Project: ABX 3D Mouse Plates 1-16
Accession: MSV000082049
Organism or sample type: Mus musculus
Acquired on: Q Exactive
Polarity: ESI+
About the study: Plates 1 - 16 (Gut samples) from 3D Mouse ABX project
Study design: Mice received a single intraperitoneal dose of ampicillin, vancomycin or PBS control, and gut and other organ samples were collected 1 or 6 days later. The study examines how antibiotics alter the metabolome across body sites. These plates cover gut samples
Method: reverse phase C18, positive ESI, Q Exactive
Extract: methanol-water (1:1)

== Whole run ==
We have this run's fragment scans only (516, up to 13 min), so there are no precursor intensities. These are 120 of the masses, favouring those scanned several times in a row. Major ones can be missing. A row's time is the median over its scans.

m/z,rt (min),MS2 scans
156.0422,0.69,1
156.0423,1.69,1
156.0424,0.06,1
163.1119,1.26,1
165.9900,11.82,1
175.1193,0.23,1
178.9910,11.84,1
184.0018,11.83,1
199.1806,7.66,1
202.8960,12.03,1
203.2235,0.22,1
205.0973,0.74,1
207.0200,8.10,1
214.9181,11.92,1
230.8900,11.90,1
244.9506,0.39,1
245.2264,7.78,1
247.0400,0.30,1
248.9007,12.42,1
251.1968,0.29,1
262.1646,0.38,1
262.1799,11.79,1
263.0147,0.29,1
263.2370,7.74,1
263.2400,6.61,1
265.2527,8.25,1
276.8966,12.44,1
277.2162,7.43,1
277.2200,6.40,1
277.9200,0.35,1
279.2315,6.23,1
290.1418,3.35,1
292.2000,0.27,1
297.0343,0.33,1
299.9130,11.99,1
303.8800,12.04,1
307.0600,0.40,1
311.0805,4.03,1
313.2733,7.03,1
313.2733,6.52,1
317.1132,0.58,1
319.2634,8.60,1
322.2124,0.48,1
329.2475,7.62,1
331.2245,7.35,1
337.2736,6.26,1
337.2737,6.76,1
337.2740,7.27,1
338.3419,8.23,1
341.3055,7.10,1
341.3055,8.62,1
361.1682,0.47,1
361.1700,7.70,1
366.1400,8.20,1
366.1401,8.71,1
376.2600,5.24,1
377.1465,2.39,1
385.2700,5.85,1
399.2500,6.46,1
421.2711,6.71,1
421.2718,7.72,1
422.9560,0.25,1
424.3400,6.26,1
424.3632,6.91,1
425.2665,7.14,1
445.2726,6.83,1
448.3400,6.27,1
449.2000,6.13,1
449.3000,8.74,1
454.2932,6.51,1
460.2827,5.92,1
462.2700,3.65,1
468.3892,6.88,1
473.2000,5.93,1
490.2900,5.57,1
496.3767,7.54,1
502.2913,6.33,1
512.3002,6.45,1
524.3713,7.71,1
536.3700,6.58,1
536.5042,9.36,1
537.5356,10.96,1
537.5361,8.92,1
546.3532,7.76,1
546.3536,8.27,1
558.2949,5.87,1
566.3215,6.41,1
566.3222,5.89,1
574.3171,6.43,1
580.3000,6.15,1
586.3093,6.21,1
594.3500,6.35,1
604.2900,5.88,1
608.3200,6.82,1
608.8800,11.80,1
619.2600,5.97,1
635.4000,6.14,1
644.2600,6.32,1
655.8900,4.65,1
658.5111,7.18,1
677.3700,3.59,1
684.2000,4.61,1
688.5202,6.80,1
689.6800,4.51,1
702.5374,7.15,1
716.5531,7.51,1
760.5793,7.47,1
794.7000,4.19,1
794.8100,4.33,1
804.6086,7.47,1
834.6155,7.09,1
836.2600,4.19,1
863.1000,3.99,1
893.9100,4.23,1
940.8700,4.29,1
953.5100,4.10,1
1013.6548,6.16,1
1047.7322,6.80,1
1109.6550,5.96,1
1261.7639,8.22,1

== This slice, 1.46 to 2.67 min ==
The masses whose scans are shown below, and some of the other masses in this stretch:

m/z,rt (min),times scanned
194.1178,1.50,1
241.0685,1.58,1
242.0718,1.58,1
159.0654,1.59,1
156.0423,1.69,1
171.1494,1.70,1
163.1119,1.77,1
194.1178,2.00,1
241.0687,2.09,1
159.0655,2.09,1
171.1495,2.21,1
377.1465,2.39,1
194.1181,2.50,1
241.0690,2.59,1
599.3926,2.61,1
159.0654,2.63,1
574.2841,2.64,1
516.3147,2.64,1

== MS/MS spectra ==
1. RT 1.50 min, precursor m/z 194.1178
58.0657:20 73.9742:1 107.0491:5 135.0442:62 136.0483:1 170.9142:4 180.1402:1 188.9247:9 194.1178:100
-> [M]+ of C11H16NO2; best candidate, uncertain: (4-carboxyphenyl)methyl-trimethylazanium, C[N+](C)(C)Cc1ccc(C(=O)O)cc1.
Possible structures for C11H16NO2 [M]+ (probability): (4-carboxyphenyl)methyl-trimethylazanium, C[N+](C)(C)Cc1ccc(C(=O)O)cc1 0.57; (3-carboxyphenyl)methyl-trimethylazanium, C[N+](C)(C)Cc1cccc(C(=O)O)c1 0.06; not listed 0.37
Peaks: 194.1178: precursor; 135.0442: C8H7O2+ loss of C3H9N; 107.0491: C7H7O+ loss of C4H9NO; 58.0657: C3H8N+

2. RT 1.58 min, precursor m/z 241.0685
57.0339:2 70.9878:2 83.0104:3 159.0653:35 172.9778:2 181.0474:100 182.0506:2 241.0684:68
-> [M+Na]+ of C9H14O6; best candidate, uncertain: triacetin, CC(=O)OCC(COC(C)=O)OC(C)=O.
Possible structures for C9H14O6 [M+Na]+ (probability): triacetin, CC(=O)OCC(COC(C)=O)OC(C)=O 0.69; not listed 0.31
Peaks: 241.0684: precursor; 181.0474: C7H10NaO4+ loss of C2H4O2; 159.0653: C7H11O4+ loss of C2H3NaO2

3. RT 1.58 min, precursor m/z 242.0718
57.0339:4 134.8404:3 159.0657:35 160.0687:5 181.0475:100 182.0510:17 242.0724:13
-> Likely triacetin, CC(=O)OCC(COC(C)=O)OC(C)=O (C9H14O6, [M+Na]+). Likely class: Glycerolipids. The selected precursor is its M+1 isotope peak.

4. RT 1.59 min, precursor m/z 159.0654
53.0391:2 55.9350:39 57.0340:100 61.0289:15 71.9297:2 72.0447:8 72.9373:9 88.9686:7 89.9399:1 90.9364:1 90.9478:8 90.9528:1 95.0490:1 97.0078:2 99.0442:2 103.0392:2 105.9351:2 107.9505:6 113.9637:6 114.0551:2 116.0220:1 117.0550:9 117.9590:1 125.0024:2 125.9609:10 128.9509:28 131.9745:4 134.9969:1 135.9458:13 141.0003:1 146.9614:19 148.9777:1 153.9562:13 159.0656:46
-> Best ion formula, uncertain: C7H11O4+. Possibly formed in the source.

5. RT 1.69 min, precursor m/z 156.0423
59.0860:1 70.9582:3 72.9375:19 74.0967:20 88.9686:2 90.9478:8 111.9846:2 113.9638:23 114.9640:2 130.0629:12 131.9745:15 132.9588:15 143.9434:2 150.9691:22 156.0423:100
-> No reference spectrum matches. No formula scored well.

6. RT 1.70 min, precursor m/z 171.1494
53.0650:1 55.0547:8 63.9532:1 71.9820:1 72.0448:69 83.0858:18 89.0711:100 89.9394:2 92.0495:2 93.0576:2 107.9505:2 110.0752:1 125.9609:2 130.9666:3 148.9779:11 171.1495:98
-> Likely formula C9H18N2O ([M+H]+, ion C9H19N2O+).
Possible structures for C9H18N2O [M+H]+ (probability): 3-Cyclohexyl-1,1-dimethylurea, CN(C)C(=O)NC1CCCCC1 0.28; not listed 0.72
Peaks: 171.1495: precursor; 89.0711: C3H9N2O+ loss of C6H10; 83.0858: C6H11+ loss of C3H8N2O; 72.0448: C3H6NO+ loss of C6H13N; 55.0547: C4H7+

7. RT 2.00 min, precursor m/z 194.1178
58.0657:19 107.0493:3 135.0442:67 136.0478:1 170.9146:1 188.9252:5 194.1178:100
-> [M]+ of C11H16NO2; best candidate, uncertain: (4-carboxyphenyl)methyl-trimethylazanium, C[N+](C)(C)Cc1ccc(C(=O)O)cc1.
Possible structures for C11H16NO2 [M]+ (probability): (4-carboxyphenyl)methyl-trimethylazanium, C[N+](C)(C)Cc1ccc(C(=O)O)cc1 0.58; (3-carboxyphenyl)methyl-trimethylazanium, C[N+](C)(C)Cc1cccc(C(=O)O)c1 0.06; not listed 0.36
Peaks: 194.1178: precursor; 135.0442: C8H7O2+ loss of C3H9N; 58.0657: C3H8N+

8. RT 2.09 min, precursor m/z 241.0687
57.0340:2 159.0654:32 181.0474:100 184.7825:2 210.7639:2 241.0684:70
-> Likely triacetin, CC(=O)OCC(COC(C)=O)OC(C)=O (C9H14O6, [M+Na]+). Likely class: Glycerolipids.
Possible structures for C9H14O6 [M+Na]+ (probability): triacetin, CC(=O)OCC(COC(C)=O)OC(C)=O 0.78; not listed 0.22
Peaks: 241.0684: precursor; 181.0474: C7H10NaO4+ loss of C2H4O2; 159.0654: C7H11O4+ loss of C2H3NaO2

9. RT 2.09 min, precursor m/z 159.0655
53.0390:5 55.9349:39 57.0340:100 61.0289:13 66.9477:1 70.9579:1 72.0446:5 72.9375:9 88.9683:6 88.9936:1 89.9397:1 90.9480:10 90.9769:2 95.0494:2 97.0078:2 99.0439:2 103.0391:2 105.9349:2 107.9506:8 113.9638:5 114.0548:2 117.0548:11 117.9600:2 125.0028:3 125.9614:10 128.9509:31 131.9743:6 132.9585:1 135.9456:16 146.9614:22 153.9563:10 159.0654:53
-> Best ion formula, uncertain: C7H11O4+. Possibly formed in the source.
Peaks: 159.0654: precursor; 117.0548: C5H9O3+ loss of C2H2O; 61.0289: C2H5O2+ loss of C5H6O2; 57.0340: C3H5O+; 53.0390: C4H5+

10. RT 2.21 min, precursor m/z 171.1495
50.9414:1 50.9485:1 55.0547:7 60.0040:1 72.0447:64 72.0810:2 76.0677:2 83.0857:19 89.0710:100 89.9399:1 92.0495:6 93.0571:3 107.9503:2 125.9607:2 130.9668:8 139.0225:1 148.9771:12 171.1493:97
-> Likely formula C9H18N2O ([M+H]+, ion C9H19N2O+).
Possible structures for C9H18N2O [M+H]+ (probability): 3-Cyclohexyl-1,1-dimethylurea, CN(C)C(=O)NC1CCCCC1 0.28; not listed 0.72
Peaks: 171.1493: precursor; 92.0495: C6H6N+; 89.0710: C3H9N2O+ loss of C6H10; 83.0857: C6H11+ loss of C3H8N2O; 72.0447: C3H6NO+ loss of C6H13N; 55.0547: C4H7+

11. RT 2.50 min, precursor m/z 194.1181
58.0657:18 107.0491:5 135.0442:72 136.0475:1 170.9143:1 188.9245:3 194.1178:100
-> [M]+ of C11H16NO2; best candidate, uncertain: (4-carboxyphenyl)methyl-trimethylazanium, C[N+](C)(C)Cc1ccc(C(=O)O)cc1.
Possible structures for C11H16NO2 [M]+ (probability): (4-carboxyphenyl)methyl-trimethylazanium, C[N+](C)(C)Cc1ccc(C(=O)O)cc1 0.58; (3-carboxyphenyl)methyl-trimethylazanium, C[N+](C)(C)Cc1cccc(C(=O)O)c1 0.06; not listed 0.36
Peaks: 194.1178: precursor; 135.0442: C8H7O2+ loss of C3H9N; 107.0491: C7H7O+ loss of C4H9NO; 58.0657: C3H8N+

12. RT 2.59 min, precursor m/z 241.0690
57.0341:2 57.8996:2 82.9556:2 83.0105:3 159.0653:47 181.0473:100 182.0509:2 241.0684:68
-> [M+Na]+ of C9H14O6; best candidate, uncertain: triacetin, CC(=O)OCC(COC(C)=O)OC(C)=O. Likely class: Glycerolipids.
Possible structures for C9H14O6 [M+Na]+ (probability): triacetin, CC(=O)OCC(COC(C)=O)OC(C)=O 0.69; not listed 0.31
Peaks: 241.0684: precursor; 181.0473: C7H10NaO4+ loss of C2H4O2; 159.0653: C7H11O4+ loss of C2H3NaO2

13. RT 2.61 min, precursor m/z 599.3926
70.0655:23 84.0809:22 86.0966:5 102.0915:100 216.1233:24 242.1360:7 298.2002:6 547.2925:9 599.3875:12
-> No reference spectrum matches. No formula scored well. By mass alone: 102.0915 C5H12NO+, 86.0966 C5H12N+, 84.0809 C5H10N+, 70.0655 C4H8N+.

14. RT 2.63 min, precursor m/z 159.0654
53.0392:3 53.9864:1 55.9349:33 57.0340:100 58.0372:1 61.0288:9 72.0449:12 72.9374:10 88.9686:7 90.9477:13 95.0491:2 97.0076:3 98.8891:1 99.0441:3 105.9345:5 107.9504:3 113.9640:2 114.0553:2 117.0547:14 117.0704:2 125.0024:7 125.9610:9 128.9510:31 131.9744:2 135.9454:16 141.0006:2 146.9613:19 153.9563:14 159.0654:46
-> Best ion formula, uncertain: C7H11O4+. Possibly formed in the source.

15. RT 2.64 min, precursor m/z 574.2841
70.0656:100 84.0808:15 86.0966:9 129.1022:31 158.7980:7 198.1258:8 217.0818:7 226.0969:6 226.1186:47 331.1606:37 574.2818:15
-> Likely formula C23H39N7O10 ([M+H]+, ion C23H40N7O10+). Likely class: Polypeptides.
Peaks: 574.2818: precursor; 226.1186: C10H16N3O3+; 226.0969: C13H12N3O+; 217.0818: C8H13N2O5+; 129.1022: C6H13N2O+; 86.0966: C5H12N+; 84.0808: C5H10N+; 70.0656: C4H8N+

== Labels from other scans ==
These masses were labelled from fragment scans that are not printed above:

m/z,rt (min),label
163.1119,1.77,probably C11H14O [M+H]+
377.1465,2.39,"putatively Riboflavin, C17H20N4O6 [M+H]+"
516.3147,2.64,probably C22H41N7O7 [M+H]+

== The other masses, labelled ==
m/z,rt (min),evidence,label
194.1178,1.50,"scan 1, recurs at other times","tentatively (4-carboxyphenyl)methyl-trimethylazanium, C11H16NO2 [M]+, usually a lab contaminant (perhaps background, or a peak's tail)"
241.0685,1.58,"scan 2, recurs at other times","tentatively triacetin, C9H14O6 [M+Na]+ (perhaps background, or a peak's tail)"
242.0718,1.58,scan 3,perhaps an isotope peak of C9H14NaO6+
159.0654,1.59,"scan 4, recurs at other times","tentatively C7H11O4+ (perhaps background, or a peak's tail)"
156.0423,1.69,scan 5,unknown
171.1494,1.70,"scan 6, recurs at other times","probably C9H18N2O [M+H]+ (perhaps background, or a peak's tail)"
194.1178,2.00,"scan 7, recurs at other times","tentatively (4-carboxyphenyl)methyl-trimethylazanium, C11H16NO2 [M]+, usually a lab contaminant (perhaps background, or a peak's tail)"
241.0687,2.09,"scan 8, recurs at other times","likely triacetin, C9H14O6 [M+Na]+ (perhaps background, or a peak's tail)"
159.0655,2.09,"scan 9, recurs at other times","tentatively C7H11O4+ (perhaps background, or a peak's tail)"
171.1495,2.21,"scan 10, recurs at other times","probably C9H18N2O [M+H]+ (perhaps background, or a peak's tail)"
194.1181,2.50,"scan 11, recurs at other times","tentatively (4-carboxyphenyl)methyl-trimethylazanium, C11H16NO2 [M]+, usually a lab contaminant (perhaps background, or a peak's tail)"
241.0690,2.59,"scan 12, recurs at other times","tentatively triacetin, C9H14O6 [M+Na]+ (perhaps background, or a peak's tail)"
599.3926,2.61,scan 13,unknown
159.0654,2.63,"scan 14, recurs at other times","tentatively C7H11O4+ (perhaps background, or a peak's tail)"
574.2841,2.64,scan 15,probably C23H39N7O10 [M+H]+